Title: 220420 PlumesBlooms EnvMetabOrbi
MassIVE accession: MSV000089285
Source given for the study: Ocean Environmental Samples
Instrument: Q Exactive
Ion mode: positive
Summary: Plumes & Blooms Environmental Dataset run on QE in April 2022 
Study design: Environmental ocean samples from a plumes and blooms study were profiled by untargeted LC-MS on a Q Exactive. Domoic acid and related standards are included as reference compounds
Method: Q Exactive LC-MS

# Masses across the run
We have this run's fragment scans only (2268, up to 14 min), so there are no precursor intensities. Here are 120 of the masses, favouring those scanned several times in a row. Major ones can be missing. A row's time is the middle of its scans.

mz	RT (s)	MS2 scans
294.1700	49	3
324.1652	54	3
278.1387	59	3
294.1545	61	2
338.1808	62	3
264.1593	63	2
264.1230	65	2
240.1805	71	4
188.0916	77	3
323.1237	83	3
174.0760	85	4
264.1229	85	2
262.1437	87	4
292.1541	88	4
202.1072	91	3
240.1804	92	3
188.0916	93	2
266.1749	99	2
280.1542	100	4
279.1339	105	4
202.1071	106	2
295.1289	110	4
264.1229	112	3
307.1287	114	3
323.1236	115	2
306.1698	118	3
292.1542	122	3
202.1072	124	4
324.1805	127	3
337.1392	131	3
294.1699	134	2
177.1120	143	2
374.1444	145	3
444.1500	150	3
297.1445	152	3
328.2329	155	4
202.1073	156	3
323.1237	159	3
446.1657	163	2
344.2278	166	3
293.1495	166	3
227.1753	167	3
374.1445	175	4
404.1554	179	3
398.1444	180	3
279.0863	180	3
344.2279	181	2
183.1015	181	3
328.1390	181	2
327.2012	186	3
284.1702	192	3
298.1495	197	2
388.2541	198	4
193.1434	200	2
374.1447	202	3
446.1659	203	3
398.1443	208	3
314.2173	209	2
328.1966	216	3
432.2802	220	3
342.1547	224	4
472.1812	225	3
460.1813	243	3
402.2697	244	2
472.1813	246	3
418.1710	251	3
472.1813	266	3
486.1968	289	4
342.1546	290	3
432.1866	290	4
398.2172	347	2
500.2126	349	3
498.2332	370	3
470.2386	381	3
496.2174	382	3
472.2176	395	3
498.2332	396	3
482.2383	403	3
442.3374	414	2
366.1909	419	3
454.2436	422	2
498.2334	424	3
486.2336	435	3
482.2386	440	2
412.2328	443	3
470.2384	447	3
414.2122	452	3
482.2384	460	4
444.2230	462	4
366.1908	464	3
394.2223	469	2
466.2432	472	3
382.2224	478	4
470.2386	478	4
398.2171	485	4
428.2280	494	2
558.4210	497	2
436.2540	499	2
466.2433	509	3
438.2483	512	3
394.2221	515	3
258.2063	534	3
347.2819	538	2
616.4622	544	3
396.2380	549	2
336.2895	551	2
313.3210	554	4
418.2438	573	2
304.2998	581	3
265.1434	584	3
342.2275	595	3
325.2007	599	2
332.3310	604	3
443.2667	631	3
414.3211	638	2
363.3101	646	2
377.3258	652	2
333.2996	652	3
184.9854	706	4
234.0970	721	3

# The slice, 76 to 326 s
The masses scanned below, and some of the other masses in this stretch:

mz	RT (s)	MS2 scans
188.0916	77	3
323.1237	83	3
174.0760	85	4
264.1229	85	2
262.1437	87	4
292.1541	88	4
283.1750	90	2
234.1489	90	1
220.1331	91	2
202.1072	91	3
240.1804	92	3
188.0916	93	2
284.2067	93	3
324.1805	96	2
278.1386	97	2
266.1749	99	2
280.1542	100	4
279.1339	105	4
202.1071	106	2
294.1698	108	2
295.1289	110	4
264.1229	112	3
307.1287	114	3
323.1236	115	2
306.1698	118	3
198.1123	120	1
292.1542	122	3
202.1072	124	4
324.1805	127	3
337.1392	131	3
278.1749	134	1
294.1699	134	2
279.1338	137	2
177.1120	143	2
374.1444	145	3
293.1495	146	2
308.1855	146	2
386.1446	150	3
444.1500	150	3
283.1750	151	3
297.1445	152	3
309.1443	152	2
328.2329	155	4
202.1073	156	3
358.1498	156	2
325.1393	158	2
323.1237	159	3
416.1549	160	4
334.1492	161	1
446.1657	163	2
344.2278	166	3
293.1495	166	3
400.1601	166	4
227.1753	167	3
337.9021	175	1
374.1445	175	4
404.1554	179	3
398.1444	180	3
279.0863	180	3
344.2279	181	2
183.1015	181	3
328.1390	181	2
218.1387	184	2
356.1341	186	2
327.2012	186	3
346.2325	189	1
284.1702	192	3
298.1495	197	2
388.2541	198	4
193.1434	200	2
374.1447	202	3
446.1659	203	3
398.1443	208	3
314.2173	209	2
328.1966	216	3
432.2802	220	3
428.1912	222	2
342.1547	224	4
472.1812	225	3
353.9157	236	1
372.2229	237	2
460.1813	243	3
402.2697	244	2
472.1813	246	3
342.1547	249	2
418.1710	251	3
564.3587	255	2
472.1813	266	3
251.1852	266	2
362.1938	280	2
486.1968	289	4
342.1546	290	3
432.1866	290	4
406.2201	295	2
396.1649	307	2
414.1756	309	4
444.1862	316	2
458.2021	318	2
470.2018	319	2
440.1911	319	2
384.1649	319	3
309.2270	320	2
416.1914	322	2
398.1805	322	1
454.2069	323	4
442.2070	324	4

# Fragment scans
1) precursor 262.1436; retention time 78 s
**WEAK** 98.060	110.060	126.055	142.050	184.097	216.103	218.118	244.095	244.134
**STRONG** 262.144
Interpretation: The ion is C15H20NO3+.
Annotated peaks: 98.060: C5H8NO+ (loss of C10H12O2); 110.060: C6H8NO+ (loss of C9H12O2); 126.055: C6H8NO2+ (loss of C9H12O); 142.050: C6H8NO3+ (loss of C9H12); 184.097: C9H14NO3+ (loss of C6H6); 216.103: C13H14NO2+ (loss of C2H6O); 218.118: C13H16NO2+ (loss of C2H4O); 244.134: C15H18NO2+ (loss of H2O); 262.144: C15H20NO3+ (precursor)

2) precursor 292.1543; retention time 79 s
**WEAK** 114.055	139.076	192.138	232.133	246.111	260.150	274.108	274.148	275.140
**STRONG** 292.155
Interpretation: Likely formula C16H21NO4 ([M+H]+, ion C16H22NO4+).
Structure candidates for C16H21NO4 [M+H]+, most likely first: 32% 4-cyano-4-(3,4-dimethoxyphenyl)-5-methylhexanoic acid, COc1ccc(C(C#N)(CCC(=O)O)C(C)C)cc1OC; 7% CCN(CC)c1ccc2c(c1)OC(=O)C(CC(=O)O)C2C; 3% CCCC1Oc2c(C)cc(C)cc2N(CCC(=O)O)C1=O; 58% other
Annotated peaks: 114.055: C5H8NO2+ (loss of C11H14O2); 139.076: C8H11O2+ (loss of C8H11NO2); 192.138: C12H18NO+ (loss of C4H4O3); 232.133: C14H18NO2+ (loss of C2H4O2); 292.155: C16H22NO4+ (precursor)

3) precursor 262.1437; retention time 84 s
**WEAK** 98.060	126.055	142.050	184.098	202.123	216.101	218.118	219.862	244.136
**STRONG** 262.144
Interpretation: Best ion formula, uncertain: C15H20NO3+.
Structure candidates for C15H19NO3 [M+H]+, most likely first: 4% Sterostrein N, CC1(C)CC2C(O)(C1)C(=O)c1cnccc1C2(C)O; 4% CC1=C2CC34OC3(C)CC3NC34C(C)CC2OC1=O; 3% O=C1CC2C(=CO1)CCN1C(=O)CC3CCCCC321; 89% other
Annotated peaks: 98.060: C5H8NO+ (loss of C10H12O2); 126.055: C6H8NO2+ (loss of C9H12O); 142.050: C6H8NO3+ (loss of C9H12); 184.098: C9H14NO3+ (loss of C6H6); 202.123: C13H16NO+ (loss of C2H4O2); 216.101: C13H14NO2+ (loss of C2H6O); 218.118: C13H16NO2+ (loss of C2H4O); 262.144: C15H20NO3+ (precursor)

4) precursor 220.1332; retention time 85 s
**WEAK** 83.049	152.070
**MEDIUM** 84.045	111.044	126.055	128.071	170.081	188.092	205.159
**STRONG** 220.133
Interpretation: Likely formula C13H17NO2 ([M+H]+, ion C13H18NO2+).
Annotated peaks: 83.049: C5H7O+ (loss of C8H11NO); 84.045: C4H6NO+ (loss of C9H12O); 111.044: C6H7O2+ (loss of C7H11N); 126.055: C6H8NO2+ (loss of C7H10); 128.071: C6H10NO2+ (loss of C7H8); 152.070: C8H10NO2+ (loss of C5H8); 220.133: C13H18NO2+ (precursor)

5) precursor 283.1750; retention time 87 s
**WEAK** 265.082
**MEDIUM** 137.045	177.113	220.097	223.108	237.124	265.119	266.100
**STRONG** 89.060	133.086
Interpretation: By mass alone: 137.045 C5H5N4O+, 133.086 C6H13O3+, 89.060 C4H9O2+. Often a marker: 133.086 (polyethylene glycol unit), 89.060 (polyethylene glycol unit); isomers are possible. Tentative formulas, best first: C12H27O7+, score 0.12. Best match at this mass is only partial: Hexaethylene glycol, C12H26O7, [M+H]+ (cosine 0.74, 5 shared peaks).

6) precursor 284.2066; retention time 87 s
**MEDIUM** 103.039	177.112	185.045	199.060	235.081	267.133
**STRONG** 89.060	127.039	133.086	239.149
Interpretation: Likely formula C12H26O6 ([M+NH4]+, ion C12H30NO6+).
Annotated peaks: 89.060: C4H9O2+; 103.039: C4H7O3+; 127.039: C6H7O3+; 133.086: C6H13O3+; 239.149: C10H23O6+ (loss of C2H7N)

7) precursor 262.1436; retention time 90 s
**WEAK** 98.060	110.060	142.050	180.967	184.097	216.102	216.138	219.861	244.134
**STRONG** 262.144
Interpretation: Likely formula C15H19NO3 ([M+H]+, ion C15H20NO3+).
Structure candidates for C15H19NO3 [M+H]+, most likely first: 16% Ximoprofen, CC(C(=O)O)c1ccc(C2CCCC(=NO)C2)cc1; 12% CC1=C2CC34OC3(C)CC3NC34C(C)CC2OC1=O; 8% O=C1CC2C(=CO1)CCN1C(=O)CC3CCCCC321; 3% O=C1C=C2CCN3C(=O)CC4CCCCC43C2CO1; 61% other
Annotated peaks: 98.060: C5H8NO+ (loss of C10H12O2); 110.060: C6H8NO+ (loss of C9H12O2); 142.050: C6H8NO3+ (loss of C9H12); 184.097: C9H14NO3+ (loss of C6H6); 216.102: C13H14NO2+ (loss of C2H6O); 216.138: C14H18NO+ (loss of CH2O2); 244.134: C15H18NO2+ (loss of H2O); 262.144: C15H20NO3+ (precursor)

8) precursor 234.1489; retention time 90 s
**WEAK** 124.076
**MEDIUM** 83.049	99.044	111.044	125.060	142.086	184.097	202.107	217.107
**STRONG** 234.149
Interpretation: Best ion formula, uncertain: C14H20NO2+. Possibly formed in the source.
Annotated peaks: 83.049: C5H7O+ (loss of C9H13NO); 99.044: C5H7O2+ (loss of C9H13N); 111.044: C6H7O2+ (loss of C8H13N); 124.076: C7H10NO+ (loss of C7H10O); 125.060: C7H9O2+ (loss of C7H11N); 142.086: C7H12NO2+ (loss of C7H8); 234.149: C14H20NO2+ (precursor)

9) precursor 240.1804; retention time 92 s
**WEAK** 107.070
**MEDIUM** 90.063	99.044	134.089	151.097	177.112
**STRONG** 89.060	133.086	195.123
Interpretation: [M+NH4]+ of C10H22O5, probably 3,6,9,12-Tetraoxatetradecan-1-ol, CCOCCOCCOCCOCCO. Class: Organooxygen compounds.
Structure candidates for C10H22O5 [M+NH4]+, most likely first: 72% 3,6,9,12-Tetraoxatetradecan-1-ol, CCOCCOCCOCCOCCO; 28% other
Annotated peaks: 89.060: C4H9O2+; 99.044: C5H7O2+; 107.070: C4H11O3+ from *OCCOCCO; 151.097: C6H15O4+ from *OCCOCCOCCO; 177.112: C8H17O4+; 195.123: C8H19O5+ (loss of C2H7N)

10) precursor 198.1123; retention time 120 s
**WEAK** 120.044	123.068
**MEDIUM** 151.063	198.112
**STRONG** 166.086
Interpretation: Likely formula C10H15NO3 ([M+H]+, ion C10H16NO3+).
Annotated peaks: 120.044: C7H6NO+; 151.063: C8H9NO2+•; 166.086: C9H12NO2+ (loss of CH4O); 198.112: C10H16NO3+ (precursor)

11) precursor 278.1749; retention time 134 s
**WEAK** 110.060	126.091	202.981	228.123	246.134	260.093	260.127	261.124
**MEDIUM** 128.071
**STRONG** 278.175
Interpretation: The ion is C16H24NO3+.
Annotated peaks: 110.060: C6H8NO+ (loss of C10H16O2); 126.091: C7H12NO+ (loss of C9H12O2); 128.071: C6H10NO2+ (loss of C10H14O); 278.175: C16H24NO3+ (precursor)

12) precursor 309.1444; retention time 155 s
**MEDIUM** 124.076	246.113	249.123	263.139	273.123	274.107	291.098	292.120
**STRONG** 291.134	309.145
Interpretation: The ion is C15H21N2O5+.
Annotated peaks: 124.076: C7H10NO+ (loss of C8H11NO4); 246.113: C14H16NO3+ (loss of CH5NO2); 249.123: C13H17N2O3+ (loss of C2H4O2); 263.139: C14H19N2O3+ (loss of CH2O2); 273.123: C15H17N2O3+ (loss of 2 H2O); 274.107: C15H16NO4+ (loss of H2O + NH3); 291.134: C15H19N2O4+ (loss of H2O); 309.145: C15H21N2O5+ (precursor)

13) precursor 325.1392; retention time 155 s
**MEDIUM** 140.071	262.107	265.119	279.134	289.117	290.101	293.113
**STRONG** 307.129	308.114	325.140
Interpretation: The ion is C15H21N2O6+.
Annotated peaks: 140.071: C7H10NO2+ (loss of C8H11NO4); 262.107: C14H16NO4+ (loss of CH5NO2); 265.119: C13H17N2O4+ (loss of C2H4O2); 279.134: C14H19N2O4+ (loss of CH2O2); 293.113: C14H17N2O5+ (loss of CH4O); 307.129: C15H19N2O5+ (loss of H2O); 325.140: C15H21N2O6+ (precursor)

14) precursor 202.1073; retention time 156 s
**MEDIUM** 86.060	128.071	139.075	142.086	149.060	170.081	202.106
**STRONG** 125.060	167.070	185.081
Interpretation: The ion is C9H16NO4+.
Annotated peaks: 86.060: C4H8NO+ (loss of C5H8O3); 125.060: C7H9O2+ (loss of C2H7NO2); 128.071: C6H10NO2+ (loss of C3H6O2); 139.075: C8H11O2+ (loss of CH5NO2); 142.086: C7H12NO2+ (loss of C2H4O2); 149.060: C9H9O2+ (loss of 2 H2O + NH3); 167.070: C9H11O3+ (loss of H2O + NH3); 170.081: C8H12NO3+ (loss of CH4O); 185.081: C9H13O4+ (loss of NH3); 202.106: C9H16NO4+ (precursor)

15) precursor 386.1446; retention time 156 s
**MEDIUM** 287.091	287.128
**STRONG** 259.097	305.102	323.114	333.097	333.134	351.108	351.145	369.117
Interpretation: The ion is C17H24NO9+.
Annotated peaks: 259.097: C15H15O4+; 287.091: C16H15O5+; 305.102: C16H17O6+; 323.114: C16H19O7+ (loss of CH5NO2); 333.097: C17H17O7+ (loss of 2 H2O + NH3); 351.108: C17H19O8+ (loss of H2O + NH3); 369.117: C17H21O9+ (loss of NH3)

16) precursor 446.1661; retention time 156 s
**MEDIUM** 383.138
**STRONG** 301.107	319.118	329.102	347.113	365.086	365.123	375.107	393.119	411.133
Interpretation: Likely formula C19H24O11 ([M+NH4]+, ion C19H28NO11+).
Annotated peaks: 301.107: C17H17O5+; 319.118: C17H19O6+; 329.102: C18H17O6+; 347.113: C18H19O7+; 365.123: C18H21O8+; 375.107: C19H19O8+; 393.119: C19H21O9+ (loss of 2 H2O + NH3)

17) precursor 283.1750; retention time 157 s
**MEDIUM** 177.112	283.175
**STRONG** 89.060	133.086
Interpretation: Hexaethylene glycol, C12H26O7, [M+H]+, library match (level 2). SMILES OCCOCCOCCOCCOCCOCCO Regioisomers cannot be ruled out by MS2. Class: Organic oxygen compounds > Organooxygen compounds.
Annotated peaks: 89.060: C4H9O2+ from *CCOCCO; 133.086: C6H13O3+ from *CCOCCOCCO; 177.112: C8H17O4+ from *CCOCCOCCOCCO; 283.175: C12H27O7+ (precursor)

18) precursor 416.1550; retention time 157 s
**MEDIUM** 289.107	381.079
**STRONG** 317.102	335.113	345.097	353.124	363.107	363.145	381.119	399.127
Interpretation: Likely formula C18H22O10 ([M+NH4]+, ion C18H26NO10+).
Annotated peaks: 289.107: C16H17O5+; 317.102: C17H17O6+; 335.113: C17H19O7+; 345.097: C18H17O7+; 353.124: C17H21O8+ (loss of CH5NO2); 363.107: C18H19O8+ (loss of 2 H2O + NH3); 381.119: C18H21O9+ (loss of H2O + NH3); 399.127: C18H23O10+ (loss of NH3)

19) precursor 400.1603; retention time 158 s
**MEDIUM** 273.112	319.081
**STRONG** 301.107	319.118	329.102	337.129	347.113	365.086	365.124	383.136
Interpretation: Likely formula C18H22O9 ([M+NH4]+, ion C18H26NO9+).
Annotated peaks: 273.112: C16H17O4+; 301.107: C17H17O5+; 319.081: C16H15O7+; 319.118: C17H19O6+; 329.102: C18H17O6+; 347.113: C18H19O7+ (loss of 2 H2O + NH3); 365.124: C18H21O8+ (loss of H2O + NH3)

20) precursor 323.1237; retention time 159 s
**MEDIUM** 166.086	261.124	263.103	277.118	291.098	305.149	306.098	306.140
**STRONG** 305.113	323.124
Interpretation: The ion is C15H19N2O6+.
Annotated peaks: 166.086: C9H12NO2+ (loss of C6H7NO4); 261.124: C14H17N2O3+ (loss of CH2O3); 263.103: C13H15N2O4+ (loss of C2H4O2); 277.118: C14H17N2O4+ (loss of CH2O2); 291.098: C14H15N2O5+ (loss of CH4O); 305.113: C15H17N2O5+ (loss of H2O); 306.098: C15H16NO6+ (loss of NH3); 323.124: C15H19N2O6+ (precursor)

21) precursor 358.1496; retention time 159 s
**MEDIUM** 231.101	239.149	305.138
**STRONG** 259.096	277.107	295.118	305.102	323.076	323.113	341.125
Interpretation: Likely formula C16H20O8 ([M+NH4]+, ion C16H24NO8+).
Annotated peaks: 231.101: C14H15O3+; 259.096: C15H15O4+; 277.107: C15H17O5+; 295.118: C15H19O6+ (loss of CH5NO2); 305.102: C16H17O6+ (loss of 2 H2O + NH3); 323.113: C16H19O7+ (loss of H2O + NH3)

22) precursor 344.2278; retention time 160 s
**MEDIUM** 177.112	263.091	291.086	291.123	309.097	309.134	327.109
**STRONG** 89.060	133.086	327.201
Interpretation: heptaethylene glycol, OCCOCCOCCOCCOCCOCCOCCO or a close isomer (C14H30O8, [M+NH4]+).
Structure candidates for C14H30O8 [M+NH4]+, most likely first: 15% heptaethylene glycol, OCCOCCOCCOCCOCCOCCOCCO; 85% other
Annotated peaks: 89.060: C4H9O2+; 133.086: C6H13O3+; 177.112: C8H17O4+; 327.201: C14H31O8+ (loss of NH3)

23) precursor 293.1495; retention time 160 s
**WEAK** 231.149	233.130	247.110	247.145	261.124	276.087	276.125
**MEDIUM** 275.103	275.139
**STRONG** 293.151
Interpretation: The ion is C15H21N2O4+.
Annotated peaks: 231.149: C14H19N2O+ (loss of CH2O3); 247.145: C14H19N2O2+ (loss of CH2O2); 261.124: C14H17N2O3+ (loss of CH4O); 275.139: C15H19N2O3+ (loss of H2O); 293.151: C15H21N2O4+ (precursor)

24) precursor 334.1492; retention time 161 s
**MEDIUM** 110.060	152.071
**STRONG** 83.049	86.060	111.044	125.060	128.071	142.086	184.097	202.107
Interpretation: The ion is C14H24NO8+.
Annotated peaks: 83.049: C5H7O+; 111.044: C6H7O2+; 125.060: C7H9O2+; 152.071: C8H10NO2+ (loss of C6H14O6); 184.097: C9H14NO3+ (loss of C5H10O5); 202.107: C9H16NO4+ (loss of C5H8O4)

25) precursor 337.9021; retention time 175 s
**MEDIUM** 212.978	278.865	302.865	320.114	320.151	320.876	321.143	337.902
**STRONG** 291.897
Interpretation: Tentative: 3,5-Dibromo-L-tyrosine (C9H9Br2NO3, [M+H]+), NC(Cc1cc(Br)c(O)c(Br)c1)C(=O)O, or a close isomer. Class: Carboxylic acids and derivatives.
Annotated peaks: 212.978: C8H8BrNO+•; 278.865: C7H5Br2O2+ (loss of C2H5NO); 291.897: C8H8Br2NO+ (loss of CH2O2); 337.902: C9H10Br2NO3+ (precursor)

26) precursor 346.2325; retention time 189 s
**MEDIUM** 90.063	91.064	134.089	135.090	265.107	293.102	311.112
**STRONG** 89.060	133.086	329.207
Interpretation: Neutral losses: NH3 to 329.207. Tentative formulas, best first: C16H32N3O5+, score 0.66. Top candidate: [M+H]+ of C16H31N3O5. Under C16H32N3O5+: peaks explained: 329.207 C16H29N2O5+, 133.086 C6H13O3+, 89.060 C4H9O2+. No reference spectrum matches.

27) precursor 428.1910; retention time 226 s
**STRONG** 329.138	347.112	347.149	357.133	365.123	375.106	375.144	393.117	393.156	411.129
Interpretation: Likely formula C20H26O9 ([M+NH4]+, ion C20H30NO9+).
Annotated peaks: 329.138: C19H21O5+; 347.112: C18H19O7+; 347.149: C19H23O6+; 357.133: C20H21O6+; 365.123: C18H21O8+; 375.144: C20H23O7+ (loss of 2 H2O + NH3); 393.156: C20H25O8+ (loss of H2O + NH3)

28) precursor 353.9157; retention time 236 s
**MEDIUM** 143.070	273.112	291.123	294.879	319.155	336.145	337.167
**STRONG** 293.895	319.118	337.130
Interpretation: Neutral losses: C2H4O2 to 293.895. By mass alone: 143.070 C7H11O3+. Formula: undetermined. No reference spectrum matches.

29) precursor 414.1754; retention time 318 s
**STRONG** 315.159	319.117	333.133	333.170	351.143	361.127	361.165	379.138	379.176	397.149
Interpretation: Likely formula C19H24O9 ([M+NH4]+, ion C19H28NO9+).
Annotated peaks: 319.117: C17H19O6+; 333.133: C18H21O6+; 351.143: C18H23O7+ (loss of CH5NO2); 379.138: C19H23O8+ (loss of H2O + NH3); 397.149: C19H25O9+ (loss of NH3)

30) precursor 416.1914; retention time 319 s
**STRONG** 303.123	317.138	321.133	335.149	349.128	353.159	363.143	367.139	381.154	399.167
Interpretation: Likely formula C19H26O9 ([M+NH4]+, ion C19H30NO9+).
Annotated peaks: 303.123: C17H19O5+; 317.138: C18H21O5+; 321.133: C17H21O6+; 335.149: C18H23O6+; 349.128: C18H21O7+; 353.159: C18H25O7+ (loss of CH5NO2); 363.143: C19H23O7+ (loss of 2 H2O + NH3); 367.139: C18H23O8+; 381.154: C19H25O8+ (loss of H2O + NH3)

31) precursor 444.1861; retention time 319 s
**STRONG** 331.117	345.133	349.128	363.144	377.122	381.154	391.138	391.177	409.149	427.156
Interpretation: Likely formula C20H26O10 ([M+NH4]+, ion C20H30NO10+).
Annotated peaks: 331.117: C18H19O6+; 345.133: C19H21O6+; 349.128: C18H21O7+; 363.144: C19H23O7+; 377.122: C19H21O8+; 381.154: C19H25O8+ (loss of CH5NO2); 391.138: C20H23O8+ (loss of 2 H2O + NH3); 409.149: C20H25O9+ (loss of H2O + NH3)

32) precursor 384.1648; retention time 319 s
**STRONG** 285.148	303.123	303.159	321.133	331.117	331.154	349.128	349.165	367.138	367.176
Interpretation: Likely formula C18H22O8 ([M+NH4]+, ion C18H26NO8+).
Annotated peaks: 303.123: C17H19O5+; 321.133: C17H21O6+ (loss of CH5NO2); 331.117: C18H19O6+ (loss of 2 H2O + NH3); 349.128: C18H21O7+ (loss of H2O + NH3); 367.138: C18H23O8+ (loss of NH3)

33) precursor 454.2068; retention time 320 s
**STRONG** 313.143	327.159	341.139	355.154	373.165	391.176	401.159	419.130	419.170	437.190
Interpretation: Likely formula C22H28O9 ([M+NH4]+, ion C22H32NO9+). Class: Prenol lipids.
Annotated peaks: 313.143: C19H21O4+; 327.159: C20H23O4+; 341.139: C20H21O5+; 355.154: C21H23O5+; 373.165: C21H25O6+; 391.176: C21H27O7+ (loss of CH5NO2); 401.159: C22H25O7+ (loss of 2 H2O + NH3); 419.170: C22H27O8+ (loss of H2O + NH3)

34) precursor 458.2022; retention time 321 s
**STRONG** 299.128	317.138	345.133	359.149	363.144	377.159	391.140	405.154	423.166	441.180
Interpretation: Likely formula C21H28O10 ([M+NH4]+, ion C21H32NO10+).
Annotated peaks: 299.128: C18H19O4+; 317.138: C18H21O5+; 345.133: C19H21O6+; 359.149: C20H23O6+; 363.144: C19H23O7+; 377.159: C20H25O7+; 391.140: C20H23O8+; 405.154: C21H25O8+ (loss of 2 H2O + NH3); 423.166: C21H27O9+ (loss of H2O + NH3)

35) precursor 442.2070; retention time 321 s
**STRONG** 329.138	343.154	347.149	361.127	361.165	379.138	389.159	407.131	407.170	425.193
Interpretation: Likely formula C21H28O9 ([M+NH4]+, ion C21H32NO9+).
Annotated peaks: 329.138: C19H21O5+; 343.154: C20H23O5+; 347.149: C19H23O6+; 361.165: C20H25O6+; 379.138: C19H23O8+; 389.159: C21H25O7+ (loss of 2 H2O + NH3); 407.170: C21H27O8+ (loss of H2O + NH3)

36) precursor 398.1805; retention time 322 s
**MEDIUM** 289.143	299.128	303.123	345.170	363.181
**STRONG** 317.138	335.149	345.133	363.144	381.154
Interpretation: Likely formula C19H24O8 ([M+NH4]+, ion C19H28NO8+).
Annotated peaks: 289.143: C17H21O4+ (loss of C2H7NO4); 299.128: C18H19O4+; 303.123: C17H19O5+; 317.138: C18H21O5+; 335.149: C18H23O6+ (loss of CH5NO2); 345.133: C19H21O6+ (loss of 2 H2O + NH3); 363.144: C19H23O7+ (loss of H2O + NH3); 381.154: C19H25O8+ (loss of NH3)

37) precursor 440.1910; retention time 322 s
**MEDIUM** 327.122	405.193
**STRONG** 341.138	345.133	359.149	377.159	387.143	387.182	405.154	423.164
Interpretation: Likely formula C21H26O9 ([M+NH4]+, ion C21H30NO9+).
Annotated peaks: 327.122: C19H19O5+; 341.138: C20H21O5+; 345.133: C19H21O6+; 359.149: C20H23O6+; 377.159: C20H25O7+ (loss of CH5NO2); 387.143: C21H23O7+ (loss of 2 H2O + NH3); 405.154: C21H25O8+ (loss of H2O + NH3); 423.164: C21H27O9+ (loss of NH3)

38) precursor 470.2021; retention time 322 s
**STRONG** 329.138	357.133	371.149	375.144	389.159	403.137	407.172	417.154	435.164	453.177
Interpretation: Likely formula C22H28O10 ([M+NH4]+, ion C22H32NO10+).
Annotated peaks: 329.138: C19H21O5+; 357.133: C20H21O6+; 371.149: C21H23O6+; 375.144: C20H23O7+; 389.159: C21H25O7+; 417.154: C22H25O8+ (loss of 2 H2O + NH3); 435.164: C22H27O9+ (loss of H2O + NH3); 453.177: C22H29O10+ (loss of NH3)

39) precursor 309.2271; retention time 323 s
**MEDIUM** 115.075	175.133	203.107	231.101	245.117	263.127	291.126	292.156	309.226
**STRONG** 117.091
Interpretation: Likely formula C15H32O6 ([M+H]+, ion C15H33O6+).
Annotated peaks: 115.075: C6H11O2+; 117.091: C6H13O2+ (loss of C9H20O4); 175.133: C9H19O3+ (loss of C6H14O3); 309.226: C15H33O6+ (precursor)

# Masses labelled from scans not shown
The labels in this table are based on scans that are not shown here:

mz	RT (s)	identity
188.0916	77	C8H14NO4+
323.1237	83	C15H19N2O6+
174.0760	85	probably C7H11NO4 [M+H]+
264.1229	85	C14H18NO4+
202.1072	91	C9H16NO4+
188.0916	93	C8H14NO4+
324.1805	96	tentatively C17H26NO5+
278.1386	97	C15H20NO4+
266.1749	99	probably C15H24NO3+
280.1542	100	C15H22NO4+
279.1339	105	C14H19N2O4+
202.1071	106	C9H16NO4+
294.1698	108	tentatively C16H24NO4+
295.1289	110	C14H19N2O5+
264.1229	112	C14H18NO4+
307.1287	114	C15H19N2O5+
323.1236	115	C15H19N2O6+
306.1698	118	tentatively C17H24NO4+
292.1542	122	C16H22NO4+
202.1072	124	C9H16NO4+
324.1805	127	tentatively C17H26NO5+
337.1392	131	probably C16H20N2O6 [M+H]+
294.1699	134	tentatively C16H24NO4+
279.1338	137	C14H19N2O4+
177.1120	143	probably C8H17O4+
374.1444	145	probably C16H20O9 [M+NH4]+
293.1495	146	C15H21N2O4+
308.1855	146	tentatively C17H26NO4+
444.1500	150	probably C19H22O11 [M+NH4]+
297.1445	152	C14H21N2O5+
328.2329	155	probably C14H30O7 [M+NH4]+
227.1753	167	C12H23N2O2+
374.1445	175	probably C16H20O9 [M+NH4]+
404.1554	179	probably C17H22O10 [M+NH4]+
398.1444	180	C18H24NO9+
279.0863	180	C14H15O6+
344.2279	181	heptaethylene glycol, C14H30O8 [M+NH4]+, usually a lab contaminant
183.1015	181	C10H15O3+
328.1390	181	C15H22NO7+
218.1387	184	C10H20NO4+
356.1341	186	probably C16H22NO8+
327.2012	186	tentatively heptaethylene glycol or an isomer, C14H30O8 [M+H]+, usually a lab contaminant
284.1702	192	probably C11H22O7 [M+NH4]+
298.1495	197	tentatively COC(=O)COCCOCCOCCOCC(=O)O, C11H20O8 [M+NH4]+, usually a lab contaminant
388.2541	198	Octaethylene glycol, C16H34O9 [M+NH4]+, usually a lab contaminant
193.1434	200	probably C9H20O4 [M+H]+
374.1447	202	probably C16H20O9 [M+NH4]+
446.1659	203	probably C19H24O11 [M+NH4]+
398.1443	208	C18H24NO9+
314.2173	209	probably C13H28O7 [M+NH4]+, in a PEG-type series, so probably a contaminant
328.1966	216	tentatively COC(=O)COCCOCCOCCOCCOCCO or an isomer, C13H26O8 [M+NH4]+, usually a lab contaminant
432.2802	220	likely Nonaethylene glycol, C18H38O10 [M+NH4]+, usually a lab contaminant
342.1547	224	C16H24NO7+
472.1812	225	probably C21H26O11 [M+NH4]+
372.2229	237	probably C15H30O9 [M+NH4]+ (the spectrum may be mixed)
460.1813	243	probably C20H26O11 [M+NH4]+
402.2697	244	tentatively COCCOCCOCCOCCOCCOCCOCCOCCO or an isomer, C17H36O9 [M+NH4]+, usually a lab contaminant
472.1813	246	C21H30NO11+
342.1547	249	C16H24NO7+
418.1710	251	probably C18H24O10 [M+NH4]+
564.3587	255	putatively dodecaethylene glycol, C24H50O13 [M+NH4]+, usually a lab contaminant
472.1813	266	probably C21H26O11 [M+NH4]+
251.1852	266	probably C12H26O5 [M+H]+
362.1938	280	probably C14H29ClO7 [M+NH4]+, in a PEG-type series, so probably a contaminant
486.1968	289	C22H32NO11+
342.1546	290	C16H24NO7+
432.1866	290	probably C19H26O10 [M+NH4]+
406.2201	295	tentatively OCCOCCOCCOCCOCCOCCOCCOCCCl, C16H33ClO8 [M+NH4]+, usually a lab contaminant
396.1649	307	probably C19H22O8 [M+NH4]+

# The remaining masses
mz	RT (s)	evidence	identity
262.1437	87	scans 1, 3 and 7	probably C15H19NO3 [M+H]+
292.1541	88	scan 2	probably C16H21NO4 [M+H]+
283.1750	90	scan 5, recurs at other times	unknown (perhaps background, or a peak's tail)
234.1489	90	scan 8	tentatively C14H20NO2+
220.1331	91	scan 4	probably C13H17NO2 [M+H]+
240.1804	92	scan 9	likely 3,6,9,12-Tetraoxatetradecan-1-ol, C10H22O5 [M+NH4]+, usually a lab contaminant
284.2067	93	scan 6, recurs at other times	probably C12H26O6 [M+NH4]+ (perhaps background, or a peak's tail)
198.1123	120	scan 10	probably C10H15NO3 [M+H]+
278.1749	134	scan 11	C16H24NO3+
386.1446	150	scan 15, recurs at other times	C17H24NO9+ (perhaps background, or a peak's tail)
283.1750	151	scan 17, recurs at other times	putatively Hexaethylene glycol, C12H26O7 [M+H]+, usually a lab contaminant (perhaps background, or a peak's tail)
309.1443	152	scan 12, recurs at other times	C15H21N2O5+ (perhaps background, or a peak's tail)
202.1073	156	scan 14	C9H16NO4+
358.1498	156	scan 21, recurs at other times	probably C16H20O8 [M+NH4]+ (perhaps background, or a peak's tail)
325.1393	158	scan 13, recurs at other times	C15H21N2O6+ (perhaps background, or a peak's tail)
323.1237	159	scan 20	C15H19N2O6+
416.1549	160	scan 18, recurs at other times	probably C18H22O10 [M+NH4]+ (perhaps background, or a peak's tail)
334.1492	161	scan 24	C14H24NO8+
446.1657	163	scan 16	probably C19H24O11 [M+NH4]+
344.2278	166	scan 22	heptaethylene glycol or an isomer, C14H30O8 [M+NH4]+, usually a lab contaminant
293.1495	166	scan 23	C15H21N2O4+
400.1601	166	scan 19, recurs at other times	probably C18H22O9 [M+NH4]+ (perhaps background, or a peak's tail)
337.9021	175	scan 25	tentatively 3,5-Dibromo-L-tyrosine or an isomer, C9H9Br2NO3 [M+H]+
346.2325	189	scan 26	unknown
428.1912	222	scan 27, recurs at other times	probably C20H26O9 [M+NH4]+ (perhaps background, or a peak's tail)
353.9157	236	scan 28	unknown
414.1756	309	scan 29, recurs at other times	probably C19H24O9 [M+NH4]+ (perhaps background, or a peak's tail)
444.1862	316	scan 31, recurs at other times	probably C20H26O10 [M+NH4]+ (perhaps background, or a peak's tail)
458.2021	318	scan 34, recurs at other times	probably C21H28O10 [M+NH4]+ (perhaps background, or a peak's tail)
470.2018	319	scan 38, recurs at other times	probably C22H28O10 [M+NH4]+ (perhaps background, or a peak's tail)
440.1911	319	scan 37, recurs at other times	probably C21H26O9 [M+NH4]+ (perhaps background, or a peak's tail)
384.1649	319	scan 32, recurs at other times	probably C18H22O8 [M+NH4]+ (perhaps background, or a peak's tail)
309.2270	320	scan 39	probably C15H32O6 [M+H]+
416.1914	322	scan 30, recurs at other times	probably C19H26O9 [M+NH4]+ (perhaps background, or a peak's tail)
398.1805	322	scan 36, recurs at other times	probably C19H24O8 [M+NH4]+ (perhaps background, or a peak's tail)
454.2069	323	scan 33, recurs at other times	probably C22H28O9 [M+NH4]+ (perhaps background, or a peak's tail)
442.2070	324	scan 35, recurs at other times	probably C21H28O9 [M+NH4]+ (perhaps background, or a peak's tail)